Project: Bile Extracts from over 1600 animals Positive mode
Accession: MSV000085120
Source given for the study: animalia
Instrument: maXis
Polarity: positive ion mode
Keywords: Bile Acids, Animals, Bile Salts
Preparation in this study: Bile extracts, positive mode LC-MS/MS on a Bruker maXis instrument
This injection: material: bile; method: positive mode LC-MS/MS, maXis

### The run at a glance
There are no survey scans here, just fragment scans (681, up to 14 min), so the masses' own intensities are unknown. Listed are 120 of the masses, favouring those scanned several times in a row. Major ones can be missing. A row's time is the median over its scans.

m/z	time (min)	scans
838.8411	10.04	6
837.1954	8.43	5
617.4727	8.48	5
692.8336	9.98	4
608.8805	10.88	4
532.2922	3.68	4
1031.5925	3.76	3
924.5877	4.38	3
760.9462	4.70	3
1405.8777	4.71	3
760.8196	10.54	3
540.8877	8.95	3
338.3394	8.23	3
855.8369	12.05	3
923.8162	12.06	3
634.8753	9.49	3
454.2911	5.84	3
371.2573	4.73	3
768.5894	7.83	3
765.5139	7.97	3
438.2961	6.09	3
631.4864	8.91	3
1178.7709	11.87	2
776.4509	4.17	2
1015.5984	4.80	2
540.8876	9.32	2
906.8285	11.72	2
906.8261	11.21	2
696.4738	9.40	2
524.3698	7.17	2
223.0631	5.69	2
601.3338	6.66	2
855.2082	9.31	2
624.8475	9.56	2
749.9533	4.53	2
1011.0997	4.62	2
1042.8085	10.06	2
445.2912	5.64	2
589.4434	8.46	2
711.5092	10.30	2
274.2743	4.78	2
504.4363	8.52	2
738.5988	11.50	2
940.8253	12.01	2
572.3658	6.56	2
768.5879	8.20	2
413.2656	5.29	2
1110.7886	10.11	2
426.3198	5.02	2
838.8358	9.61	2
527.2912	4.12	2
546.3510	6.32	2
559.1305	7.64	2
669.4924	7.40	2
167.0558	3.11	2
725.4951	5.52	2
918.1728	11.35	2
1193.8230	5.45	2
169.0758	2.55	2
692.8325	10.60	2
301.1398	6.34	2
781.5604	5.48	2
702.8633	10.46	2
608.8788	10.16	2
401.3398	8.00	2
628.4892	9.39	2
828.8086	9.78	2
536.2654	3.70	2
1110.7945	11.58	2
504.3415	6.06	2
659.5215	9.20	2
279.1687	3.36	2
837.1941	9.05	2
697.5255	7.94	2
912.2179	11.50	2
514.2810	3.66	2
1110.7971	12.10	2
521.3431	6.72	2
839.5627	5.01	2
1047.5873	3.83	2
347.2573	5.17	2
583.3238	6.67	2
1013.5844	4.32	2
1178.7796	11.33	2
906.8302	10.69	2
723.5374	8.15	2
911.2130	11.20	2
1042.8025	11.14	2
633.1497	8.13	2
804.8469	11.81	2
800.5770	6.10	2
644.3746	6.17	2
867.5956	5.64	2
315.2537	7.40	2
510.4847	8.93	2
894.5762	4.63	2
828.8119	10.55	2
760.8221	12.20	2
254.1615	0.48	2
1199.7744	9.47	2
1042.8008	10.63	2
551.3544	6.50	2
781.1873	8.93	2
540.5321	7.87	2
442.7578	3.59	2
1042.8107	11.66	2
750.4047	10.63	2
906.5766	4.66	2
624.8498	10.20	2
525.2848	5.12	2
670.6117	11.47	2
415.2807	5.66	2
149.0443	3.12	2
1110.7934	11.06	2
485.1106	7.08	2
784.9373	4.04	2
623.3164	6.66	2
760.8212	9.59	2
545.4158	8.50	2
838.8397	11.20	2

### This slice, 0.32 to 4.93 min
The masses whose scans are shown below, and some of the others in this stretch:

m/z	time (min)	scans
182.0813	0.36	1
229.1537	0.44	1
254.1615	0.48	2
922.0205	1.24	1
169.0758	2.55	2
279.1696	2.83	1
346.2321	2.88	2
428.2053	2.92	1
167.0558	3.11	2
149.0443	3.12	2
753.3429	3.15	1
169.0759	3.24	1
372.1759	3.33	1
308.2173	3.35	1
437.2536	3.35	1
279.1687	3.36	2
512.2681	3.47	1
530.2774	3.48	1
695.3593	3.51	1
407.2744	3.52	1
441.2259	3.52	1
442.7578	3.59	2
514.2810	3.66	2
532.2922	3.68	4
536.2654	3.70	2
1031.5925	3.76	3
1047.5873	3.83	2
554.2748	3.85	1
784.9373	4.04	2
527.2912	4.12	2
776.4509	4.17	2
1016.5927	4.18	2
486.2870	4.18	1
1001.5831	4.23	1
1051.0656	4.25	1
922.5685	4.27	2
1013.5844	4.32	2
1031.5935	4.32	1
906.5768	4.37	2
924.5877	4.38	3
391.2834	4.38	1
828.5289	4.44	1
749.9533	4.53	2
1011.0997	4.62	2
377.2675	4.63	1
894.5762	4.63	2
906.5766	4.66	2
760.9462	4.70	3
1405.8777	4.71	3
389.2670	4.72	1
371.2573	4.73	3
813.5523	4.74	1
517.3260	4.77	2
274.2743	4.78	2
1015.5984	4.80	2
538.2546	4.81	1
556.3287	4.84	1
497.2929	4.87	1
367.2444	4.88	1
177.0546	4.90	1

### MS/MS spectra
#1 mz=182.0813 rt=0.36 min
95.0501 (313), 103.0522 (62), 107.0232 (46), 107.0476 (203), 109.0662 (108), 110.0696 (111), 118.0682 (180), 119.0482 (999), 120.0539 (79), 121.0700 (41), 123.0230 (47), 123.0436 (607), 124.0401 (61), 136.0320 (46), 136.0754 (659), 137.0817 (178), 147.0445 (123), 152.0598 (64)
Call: Tentative: Tyrosine (C9H11NO3, [M+H]+), NC(Cc1ccc(O)cc1)C(=O)O, or a close isomer. Alternative with the same formula: o-Tyrosine (NC(Cc1ccccc1O)C(=O)O).
Assigned peaks:
m/z 147.0445 C9H7O2+
m/z 136.0754 C8H10NO+
m/z 123.0436 C7H7O2+
m/z 119.0482 C8H7O+
m/z 95.0501 C6H7O+

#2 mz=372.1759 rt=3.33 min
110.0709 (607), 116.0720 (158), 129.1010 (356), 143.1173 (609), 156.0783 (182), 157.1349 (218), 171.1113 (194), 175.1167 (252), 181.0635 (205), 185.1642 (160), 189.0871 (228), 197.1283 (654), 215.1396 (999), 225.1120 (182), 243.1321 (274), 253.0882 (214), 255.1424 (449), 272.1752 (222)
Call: Mass differences fit C5H7NO3 to 243.1321. Ranked ion formulas (unconfirmed): C16H26N3O7+ 0.10. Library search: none.

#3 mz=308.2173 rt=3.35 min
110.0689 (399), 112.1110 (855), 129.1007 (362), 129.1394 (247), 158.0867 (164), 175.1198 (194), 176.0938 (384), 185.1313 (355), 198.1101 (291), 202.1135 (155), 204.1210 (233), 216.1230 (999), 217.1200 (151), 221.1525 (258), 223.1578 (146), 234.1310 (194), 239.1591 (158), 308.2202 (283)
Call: By mass alone: 129.1394 C7H17N2+, 112.1110 C7H14N+. No formula scored well. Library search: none.

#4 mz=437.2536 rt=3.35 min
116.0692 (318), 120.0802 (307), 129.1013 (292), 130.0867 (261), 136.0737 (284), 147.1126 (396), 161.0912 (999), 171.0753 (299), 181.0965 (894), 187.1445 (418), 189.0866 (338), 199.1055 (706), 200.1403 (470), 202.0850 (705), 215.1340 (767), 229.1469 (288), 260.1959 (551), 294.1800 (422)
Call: By mass alone: 130.0867 C6H12NO2+, 120.0802 C8H10N+, 116.0692 C5H10NO2+. Possible markers: 120.0802 (phenylalanine immonium). No formula scored well. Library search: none.

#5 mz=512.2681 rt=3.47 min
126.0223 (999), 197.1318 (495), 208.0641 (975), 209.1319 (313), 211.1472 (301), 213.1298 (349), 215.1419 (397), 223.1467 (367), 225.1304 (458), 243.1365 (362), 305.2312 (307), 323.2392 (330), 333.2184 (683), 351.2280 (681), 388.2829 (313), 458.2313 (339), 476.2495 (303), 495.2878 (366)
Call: Ion formula C26H42NO7S+; adduct and structure open.
Assigned peaks:
m/z 388.2829 C24H38NO3+
m/z 351.2280 C24H31O2+
m/z 333.2184 C24H29O+
m/z 243.1365 C16H19O2+
m/z 225.1304 C13H21OS+
m/z 223.1467 C17H19+
m/z 215.1419 C15H19O+
m/z 213.1298 C12H21OS+
m/z 211.1472 C16H19+
m/z 209.1319 C16H17+
m/z 208.0641 C7H14NO4S+
m/z 197.1318 C15H17+
m/z 126.0223 C2H8NO3S+

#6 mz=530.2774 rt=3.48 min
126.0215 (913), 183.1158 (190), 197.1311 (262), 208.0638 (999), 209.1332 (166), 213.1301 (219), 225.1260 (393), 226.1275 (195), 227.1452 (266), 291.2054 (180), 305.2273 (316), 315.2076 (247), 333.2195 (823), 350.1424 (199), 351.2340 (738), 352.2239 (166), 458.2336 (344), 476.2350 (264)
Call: Ion C26H44NO8S+, likely [M+H]+ of C26H43NO8S; structure open.
Ranked candidates for C26H43NO8S [M+H]+:
CC(C=CC(=O)NCCS(=O)(=O)O)C1CCC2C3C(O)C(O)C4CC(O)CCC4(C)C3CC(O)C12C: 0.10
other: 0.90
Assigned peaks:
m/z 458.2336 C26H36NO4S+
m/z 352.2239 C23H30NO2+
m/z 333.2195 C24H29O+
m/z 315.2076 C24H27+
m/z 227.1452 C13H23OS+
m/z 225.1260 C16H17O+
m/z 213.1301 C12H21OS+
m/z 209.1332 C16H17+
m/z 208.0638 C7H14NO4S+
m/z 197.1311 C15H17+
m/z 183.1158 C14H15+
m/z 126.0215 C2H8NO3S+

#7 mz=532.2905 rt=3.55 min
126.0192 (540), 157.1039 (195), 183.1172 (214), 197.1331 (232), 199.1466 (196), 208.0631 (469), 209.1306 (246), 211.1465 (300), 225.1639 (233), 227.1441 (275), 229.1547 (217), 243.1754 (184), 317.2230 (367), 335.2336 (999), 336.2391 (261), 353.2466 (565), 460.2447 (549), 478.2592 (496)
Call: Ion C26H46NO8S+, likely [M+H]+ of C26H45NO8S; structure open. Likely class: Steroids and steroid derivatives.
Ranked candidates for C26H45NO8S [M+H]+:
CC(CCC(=O)NCCS(=O)(=O)O)C1CCC2C3C(O)CC4C(O)C(O)CCC4(C)C3CC(O)C12C: 0.05
CC(CCC(=O)NCCS(=O)(=O)O)C1CCC2C3C(O)C(O)C4CC(O)CCC4(C)C3CC(O)C12C (in silico): 0.04
CC(CCC(=O)NCCS(=O)(=O)O)C1CCC2(O)C3C(O)CC4CC(O)CC(O)C4(C)C3CCC12C: 0.04
other: 0.87
Assigned peaks:
m/z 478.2592 C26H40NO5S+
m/z 335.2336 C24H31O+
m/z 317.2230 C24H29+
m/z 225.1639 C17H21+
m/z 211.1465 C16H19+
m/z 209.1306 C16H17+
m/z 208.0631 C7H14NO4S+
m/z 199.1466 C15H19+
m/z 197.1331 C15H17+
m/z 183.1172 C14H15+
m/z 157.1039 C9H17S+
m/z 126.0192 C5H4NO3+

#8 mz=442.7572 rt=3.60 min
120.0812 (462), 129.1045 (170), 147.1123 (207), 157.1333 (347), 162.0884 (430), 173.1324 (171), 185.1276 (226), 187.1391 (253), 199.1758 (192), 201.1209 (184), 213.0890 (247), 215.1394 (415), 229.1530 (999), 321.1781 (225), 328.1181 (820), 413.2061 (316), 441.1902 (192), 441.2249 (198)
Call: By mass alone: 173.1324 C13H17+, 120.0812 C8H10N+. Possible markers: 120.0812 (phenylalanine immonium). No formula scored well. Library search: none.

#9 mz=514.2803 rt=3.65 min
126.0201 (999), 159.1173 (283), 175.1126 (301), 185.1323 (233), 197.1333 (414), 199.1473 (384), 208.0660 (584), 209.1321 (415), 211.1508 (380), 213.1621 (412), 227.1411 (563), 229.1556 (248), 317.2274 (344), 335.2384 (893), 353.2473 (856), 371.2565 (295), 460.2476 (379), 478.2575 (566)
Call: Ion C26H44NO7S+, likely [M+H]+ of C26H43NO7S; structure open.
Ranked candidates for C26H43NO7S [M+H]+:
7-oxo-taurodeoxycholate, CC(CCC(=O)NCCS(=O)(=O)O)C1CCC2C3C(=O)CC4CC(O)CCC4(C)C3CC(O)C12C: 0.11
CC(CCC(=O)NCCS(=O)(=O)O)C1CCC2C3C(=O)C(O)C4CC(O)CCC4(C)C3CCC12C (in silico): 0.06
other: 0.83
Assigned peaks:
m/z 478.2575 C26H40NO5S+
m/z 460.2476 C26H38NO4S+
m/z 371.2565 C24H35O3+
m/z 227.1411 C16H19O+
m/z 213.1621 C16H21+
m/z 211.1508 C13H23S+
m/z 209.1321 C16H17+
m/z 199.1473 C15H19+
m/z 197.1333 C15H17+
m/z 185.1323 C14H17+
m/z 175.1126 C12H15O+
m/z 159.1173 C12H15+
m/z 126.0201 C2H8NO3S+

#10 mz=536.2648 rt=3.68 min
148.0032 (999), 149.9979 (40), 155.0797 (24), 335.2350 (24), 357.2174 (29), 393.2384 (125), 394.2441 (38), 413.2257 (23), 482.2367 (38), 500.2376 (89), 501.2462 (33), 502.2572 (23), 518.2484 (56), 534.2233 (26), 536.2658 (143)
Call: Elutes with scan 9, and the two masses fit one molecule, C26H43NO7S, as [M+H]+ there and [M+Na]+ here. The ion is then C26H43NNaO7S+.
Assigned peaks:
m/z 536.2658 C26H43NNaO7S+ precursor
m/z 518.2484 C26H41NNaO6S+
m/z 149.9979 C5H5NNaOS+

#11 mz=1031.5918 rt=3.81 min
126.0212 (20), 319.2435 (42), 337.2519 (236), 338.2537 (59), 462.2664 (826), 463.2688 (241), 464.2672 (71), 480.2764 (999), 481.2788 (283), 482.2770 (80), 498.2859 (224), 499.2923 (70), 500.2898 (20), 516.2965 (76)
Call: Ion formula C52H91N2O14S2+; adduct and structure open.

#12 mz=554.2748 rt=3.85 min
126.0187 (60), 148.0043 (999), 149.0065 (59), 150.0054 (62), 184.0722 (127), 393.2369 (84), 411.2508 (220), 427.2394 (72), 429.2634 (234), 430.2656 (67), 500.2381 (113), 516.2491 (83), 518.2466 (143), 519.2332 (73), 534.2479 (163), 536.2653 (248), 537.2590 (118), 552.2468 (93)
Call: Ion C26H45NNaO8S+, likely [M+Na]+ of C26H45NO8S; structure open.
Ranked candidates for C26H45NO8S [M+Na]+:
CC(CCC(=O)NCCS(=O)(=O)O)C1CCC2C3C(O)CC4C(O)C(O)CCC4(C)C3CC(O)C12C: 0.07
CC(CCC(=O)NCCS(=O)(=O)O)C1CCC2(O)C3C(O)CC4CC(O)CC(O)C4(C)C3CCC12C: 0.07
CC(CCC(=O)NCCS(=O)(=O)O)C1CCC2C3C(O)C(O)C4CC(O)CCC4(C)C3CC(O)C12C (in silico): 0.05
CC(CCC(=O)NCCS(=O)(=O)O)C1CCC2C3C(O)C(O)C4CC(O)C(O)CC4(C)C3CCC12C (in silico): 0.04
other: 0.77
Assigned peaks:
m/z 536.2653 C26H43NNaO7S+
m/z 148.0043 C2H7NNaO3S+
m/z 126.0187 C5H4NO3+

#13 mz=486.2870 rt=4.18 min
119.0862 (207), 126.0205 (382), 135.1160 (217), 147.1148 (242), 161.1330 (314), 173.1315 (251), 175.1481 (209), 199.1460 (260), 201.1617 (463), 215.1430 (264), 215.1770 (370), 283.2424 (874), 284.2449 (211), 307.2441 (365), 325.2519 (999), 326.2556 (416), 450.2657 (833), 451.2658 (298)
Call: [M+H]+ of C25H43NO6S; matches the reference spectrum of CC(CC(=O)NCCS(=O)(=O)O)C1CCC2C3C(O)CC4CC(O)CCC4(C)C3CCC12C.
Assigned peaks:
m/z 450.2657 C25H40NO4S+
m/z 325.2519 C23H33O+
m/z 215.1770 C16H23+
m/z 215.1430 C15H19O+
m/z 201.1617 C15H21+
m/z 199.1460 C15H19+
m/z 175.1481 C13H19+
m/z 173.1315 C13H17+
m/z 161.1330 C12H17+
m/z 135.1160 C10H15+
m/z 126.0205 C2H8NO3S+
m/z 119.0862 C9H11+

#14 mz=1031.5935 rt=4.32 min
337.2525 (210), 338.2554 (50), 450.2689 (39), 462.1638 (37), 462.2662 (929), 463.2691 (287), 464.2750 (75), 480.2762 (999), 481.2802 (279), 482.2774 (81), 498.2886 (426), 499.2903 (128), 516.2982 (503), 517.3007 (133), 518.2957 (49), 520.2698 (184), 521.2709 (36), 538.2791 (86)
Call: Ion formula C52H91N2O14S2+; adduct and structure open. Likely class: Steroids and steroid derivatives.

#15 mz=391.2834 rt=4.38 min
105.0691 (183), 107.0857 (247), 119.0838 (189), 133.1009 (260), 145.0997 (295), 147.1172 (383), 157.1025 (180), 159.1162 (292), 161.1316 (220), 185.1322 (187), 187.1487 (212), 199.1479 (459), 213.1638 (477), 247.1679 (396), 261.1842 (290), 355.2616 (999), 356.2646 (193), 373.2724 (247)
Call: Neutral formula C24H40O5 ([M+H-H2O]+); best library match cholic acid, SMILES CC12CCC(O)CC1CC(O)C1C2CC(O)C2(C)C(C(C)CCC(=O)O)CCC12. The spectrum does not separate it from 3a,4b,7a-trihydroxy-5b-cholanoic acid (CC(CCC(=O)O)C1CCC2C3C(O)CC4C(O)C(O)CCC4(C)C3CCC12C).
Assigned peaks:
m/z 373.2724 C24H37O3+
m/z 355.2616 C24H35O2+
m/z 261.1842 C17H25O2+
m/z 247.1679 C16H23O2+
m/z 213.1638 C16H21+
m/z 199.1479 C15H19+
m/z 187.1487 C14H19+
m/z 185.1322 C14H17+
m/z 161.1316 C12H17+
m/z 159.1162 C12H15+
m/z 147.1172 C11H15+
m/z 145.0997 C11H13+
m/z 133.1009 C10H13+
m/z 119.0838 C9H11+
m/z 107.0857 C8H11+
m/z 105.0691 C8H9+

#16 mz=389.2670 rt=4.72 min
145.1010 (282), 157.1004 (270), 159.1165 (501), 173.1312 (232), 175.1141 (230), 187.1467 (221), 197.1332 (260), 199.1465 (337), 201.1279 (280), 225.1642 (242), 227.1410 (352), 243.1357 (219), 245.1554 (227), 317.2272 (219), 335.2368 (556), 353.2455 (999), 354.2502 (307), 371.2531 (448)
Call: Ion formula C24H37O4+; adduct and structure open. Likely class: Steroids and steroid derivatives.
Assigned peaks:
m/z 353.2455 C24H33O2+
m/z 335.2368 C24H31O+
m/z 317.2272 C24H29+
m/z 243.1357 C16H19O2+
m/z 227.1410 C16H19O+
m/z 225.1642 C17H21+
m/z 201.1279 C14H17O+
m/z 199.1465 C15H19+
m/z 197.1332 C15H17+
m/z 187.1467 C14H19+
m/z 173.1312 C13H17+
m/z 159.1165 C12H15+
m/z 157.1004 C12H13+
m/z 145.1010 C11H13+

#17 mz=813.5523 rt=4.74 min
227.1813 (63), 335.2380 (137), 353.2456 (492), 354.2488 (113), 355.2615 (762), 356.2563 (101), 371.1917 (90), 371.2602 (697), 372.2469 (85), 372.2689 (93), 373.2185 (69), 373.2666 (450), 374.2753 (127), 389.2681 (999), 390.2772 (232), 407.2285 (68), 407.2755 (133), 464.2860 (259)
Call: Best ion formula, uncertain: C48H77O10+.
Assigned peaks:
m/z 407.2755 C24H39O5+
m/z 407.2285 C19H35O9+
m/z 389.2681 C24H37O4+
m/z 373.2185 C19H33O7+
m/z 371.1917 C15H31O10+
m/z 355.2615 C24H35O2+
m/z 353.2456 C24H33O2+
m/z 335.2380 C24H31O+

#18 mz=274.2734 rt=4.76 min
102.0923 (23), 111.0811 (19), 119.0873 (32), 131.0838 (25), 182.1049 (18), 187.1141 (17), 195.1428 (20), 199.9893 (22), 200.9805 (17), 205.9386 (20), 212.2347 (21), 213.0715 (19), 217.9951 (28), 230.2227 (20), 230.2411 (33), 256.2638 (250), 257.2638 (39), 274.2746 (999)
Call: Ion C16H36NO2+, likely [M+H]+ of C16H35NO2; structure open.
Ranked candidates:
Palmitic acid, CCCCCCCCCCCCCCCC(=O)O as [M+NH4]+: 0.09
Lauryldiethanolamine, CCCCCCCCCCCCN(CCO)CCO as [M+H]+: 0.03
other: 0.88
Assigned peaks:
m/z 274.2746 C16H36NO2+ precursor
m/z 256.2638 C16H34NO+
m/z 212.2347 C14H30N+
m/z 111.0811 C7H11O+
m/z 102.0923 C5H12NO+

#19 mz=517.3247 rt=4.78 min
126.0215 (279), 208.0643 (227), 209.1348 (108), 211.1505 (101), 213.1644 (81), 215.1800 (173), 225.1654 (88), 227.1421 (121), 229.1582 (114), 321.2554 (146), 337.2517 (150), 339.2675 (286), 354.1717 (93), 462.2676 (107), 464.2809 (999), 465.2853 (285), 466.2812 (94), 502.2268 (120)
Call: Tentatively Taurochenodeoxycholic acid, CC(CCC(=O)NCCS(=O)(=O)O)C1CCC2C3C(O)CC4CC(O)CCC4(C)C3CCC12C or a related isomer (C26H45NO6S, [M+NH4]+). A better scan would help confirm this.
Assigned peaks:
m/z 464.2809 C26H42NO4S+
m/z 229.1582 C16H21O+
m/z 227.1421 C16H19O+
m/z 225.1654 C14H25S+
m/z 215.1800 C16H23+
m/z 213.1644 C16H21+
m/z 211.1505 C13H23S+
m/z 209.1348 C13H21S+
m/z 208.0643 C7H14NO4S+
m/z 126.0215 C2H8NO3S+

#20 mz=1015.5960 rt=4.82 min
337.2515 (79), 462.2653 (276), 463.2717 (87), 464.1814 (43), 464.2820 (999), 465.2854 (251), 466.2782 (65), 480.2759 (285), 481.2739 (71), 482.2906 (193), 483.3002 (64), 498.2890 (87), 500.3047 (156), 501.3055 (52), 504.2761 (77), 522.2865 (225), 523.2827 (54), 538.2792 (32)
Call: Best ion formula, uncertain: C54H88NaO16+. This ion alone may not settle the call. Much of the strong signal is not assigned to this ion.

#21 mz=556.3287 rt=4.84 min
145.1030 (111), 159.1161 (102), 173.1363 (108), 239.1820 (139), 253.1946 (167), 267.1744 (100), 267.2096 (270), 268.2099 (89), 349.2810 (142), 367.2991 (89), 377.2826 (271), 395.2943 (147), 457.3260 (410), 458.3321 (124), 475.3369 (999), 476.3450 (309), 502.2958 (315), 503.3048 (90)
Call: Tentatively CC(CCC(O)C(C)C(=O)NCCS(=O)(=O)O)C1CCC2C3C(O)CC4CC(O)CCC4(C)C3CC(O)C12C or a related isomer (C29H51NO8S, [M+H-H2O]+). A better scan would help confirm this.
Assigned peaks:
m/z 502.2958 C29H44NO4S+
m/z 475.3369 C29H47O5+
m/z 457.3260 C29H45O4+
m/z 268.2099 C16H30NS+
m/z 267.2096 C20H27+
m/z 253.1946 C19H25+
m/z 239.1820 C15H27S+
m/z 173.1363 C10H21S+
m/z 159.1161 C12H15+
m/z 145.1030 C8H17S+

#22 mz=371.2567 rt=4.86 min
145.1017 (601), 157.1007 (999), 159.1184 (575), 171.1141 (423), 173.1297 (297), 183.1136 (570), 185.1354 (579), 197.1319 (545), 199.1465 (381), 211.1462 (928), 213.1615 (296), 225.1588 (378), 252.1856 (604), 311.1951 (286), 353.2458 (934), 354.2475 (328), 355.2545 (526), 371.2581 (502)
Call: Ion C24H35O3+, likely [M+H-2H2O]+ of C24H38O5; structure open.
Ranked candidates for C24H38O5 [M+H-2H2O]+:
CC(CCC(=O)O)C1CCC2C3C(=CC(O)C12C)C1(C)CCC(O)CC1CC3O: 0.18
other: 0.82
Assigned peaks:
m/z 371.2581 C24H35O3+ precursor
m/z 353.2458 C24H33O2+
m/z 213.1615 C16H21+
m/z 211.1462 C16H19+
m/z 199.1465 C15H19+
m/z 197.1319 C15H17+
m/z 157.1007 C12H13+
m/z 145.1017 C11H13+

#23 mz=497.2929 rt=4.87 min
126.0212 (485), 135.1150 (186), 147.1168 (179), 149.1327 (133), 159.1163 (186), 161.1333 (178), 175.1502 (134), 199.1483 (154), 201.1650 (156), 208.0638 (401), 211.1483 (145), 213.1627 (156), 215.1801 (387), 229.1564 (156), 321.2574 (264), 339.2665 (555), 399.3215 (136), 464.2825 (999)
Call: Best ion formula, uncertain: C27H45O6S+. A better scan would help confirm this.
Assigned peaks:
m/z 399.3215 C27H43O2+
m/z 339.2665 C24H35O+
m/z 229.1564 C16H21O+
m/z 215.1801 C16H23+
m/z 213.1627 C16H21+
m/z 211.1483 C16H19+
m/z 201.1650 C12H25S+
m/z 199.1483 C15H19+
m/z 175.1502 C10H23S+
m/z 161.1333 C12H17+
m/z 159.1163 C12H15+
m/z 149.1327 C11H17+
m/z 147.1168 C11H15+
m/z 135.1150 C10H15+

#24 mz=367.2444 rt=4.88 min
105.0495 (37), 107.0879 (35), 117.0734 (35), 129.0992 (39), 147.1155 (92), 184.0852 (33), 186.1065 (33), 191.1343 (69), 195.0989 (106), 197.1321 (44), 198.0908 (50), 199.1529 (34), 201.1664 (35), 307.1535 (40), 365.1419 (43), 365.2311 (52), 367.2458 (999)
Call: Best ion formula, uncertain: C21H35O5+. This ion alone may not settle the call.

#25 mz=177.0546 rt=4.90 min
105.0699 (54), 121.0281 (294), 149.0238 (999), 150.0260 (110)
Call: Tentatively Monoethyl phthalate, CCOC(=O)c1ccccc1C(=O)O (C10H10O4, [M+H-H2O]+).
Ranked candidates for C10H10O4 [M+H-H2O]+:
Monoethyl phthalate, CCOC(=O)c1ccccc1C(=O)O: 0.60
other: 0.40
Assigned peaks:
m/z 149.0238 C8H5O3+
m/z 121.0281 C7H5O2+
m/z 105.0699 C8H9+

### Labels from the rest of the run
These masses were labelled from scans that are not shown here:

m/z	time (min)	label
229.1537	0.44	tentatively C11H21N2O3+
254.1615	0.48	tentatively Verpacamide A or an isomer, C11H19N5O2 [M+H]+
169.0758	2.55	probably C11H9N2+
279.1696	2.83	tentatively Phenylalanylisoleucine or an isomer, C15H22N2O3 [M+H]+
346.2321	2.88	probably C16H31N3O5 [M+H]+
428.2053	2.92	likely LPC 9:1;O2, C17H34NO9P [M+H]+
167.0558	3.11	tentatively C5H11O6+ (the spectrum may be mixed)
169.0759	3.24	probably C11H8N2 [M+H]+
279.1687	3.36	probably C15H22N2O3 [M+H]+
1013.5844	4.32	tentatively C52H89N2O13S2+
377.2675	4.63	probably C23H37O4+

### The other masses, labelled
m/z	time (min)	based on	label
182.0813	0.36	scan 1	tentatively Tyrosine or an isomer, C9H11NO3 [M+H]+
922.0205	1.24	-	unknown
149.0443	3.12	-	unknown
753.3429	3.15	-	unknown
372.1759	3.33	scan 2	unknown
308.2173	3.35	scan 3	unknown
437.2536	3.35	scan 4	unknown
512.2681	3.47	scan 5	C26H42NO7S+
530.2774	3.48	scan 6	probably C26H43NO8S [M+H]+
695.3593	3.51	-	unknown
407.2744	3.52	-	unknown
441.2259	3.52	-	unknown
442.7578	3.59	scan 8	unknown
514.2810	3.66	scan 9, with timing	probably [M+H]+ of the molecule that gives 536.2654 (C26H43NO7S)
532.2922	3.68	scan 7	probably C26H45NO8S [M+H]+
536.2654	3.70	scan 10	probably C26H43NO7S [M+Na]+
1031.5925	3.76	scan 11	C52H91N2O14S2+
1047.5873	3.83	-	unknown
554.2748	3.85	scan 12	probably C26H45NO8S [M+Na]+
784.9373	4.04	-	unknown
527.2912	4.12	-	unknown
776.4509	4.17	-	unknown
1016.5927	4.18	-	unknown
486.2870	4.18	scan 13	putatively CC(CC(=O)NCCS(=O)(=O)O)C1CCC2C3C(O)CC4CC(O)CCC4(C)C3CCC12C, C25H43NO6S [M+H]+
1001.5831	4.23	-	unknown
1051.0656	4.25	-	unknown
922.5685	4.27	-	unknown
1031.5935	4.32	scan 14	C52H91N2O14S2+
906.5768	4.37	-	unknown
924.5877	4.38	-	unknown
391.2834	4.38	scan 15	putatively cholic acid or an isomer, C24H40O5 [M+H-H2O]+
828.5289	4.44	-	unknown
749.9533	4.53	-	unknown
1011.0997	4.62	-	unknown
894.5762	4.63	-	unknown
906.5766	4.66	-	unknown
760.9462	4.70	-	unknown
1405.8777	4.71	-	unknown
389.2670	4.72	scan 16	C24H37O4+
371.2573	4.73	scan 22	probably C24H38O5 [M+H-2H2O]+
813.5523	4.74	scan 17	tentatively C48H77O10+
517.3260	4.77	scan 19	tentatively Taurochenodeoxycholic acid or an isomer, C26H45NO6S [M+NH4]+
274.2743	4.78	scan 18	probably C16H35NO2 [M+H]+
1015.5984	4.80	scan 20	tentatively C54H88NaO16+ (the spectrum may be mixed)
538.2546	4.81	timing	probably [M+K]+ of the molecule that gives 517.3260 (tentatively Taurochenodeoxycholic acid or an isomer)
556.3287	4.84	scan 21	tentatively CC(CCC(O)C(C)C(=O)NCCS(=O)(=O)O)C1CCC2C3C(O)CC4CC(O)CCC4(C)C3CC(O)C12C or an isomer, C29H51NO8S [M+H-H2O]+
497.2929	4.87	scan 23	tentatively C27H45O6S+
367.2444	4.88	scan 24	tentatively C21H35O5+
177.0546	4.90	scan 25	tentatively Monoethyl phthalate, C10H10O4 [M+H-H2O]+, usually a lab contaminant

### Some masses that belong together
- At 3.70 min, 2 masses probably come from one molecule, C26H43NO7S: 536.2654 [M+Na]+ and 514.2810 [M+H]+.
- At 4.77 min, 2 masses probably come from one molecule, tentatively Taurochenodeoxycholic acid or an isomer (C26H45NO6S): 517.3260 [M+NH4]+ and 538.2546 [M+K]+.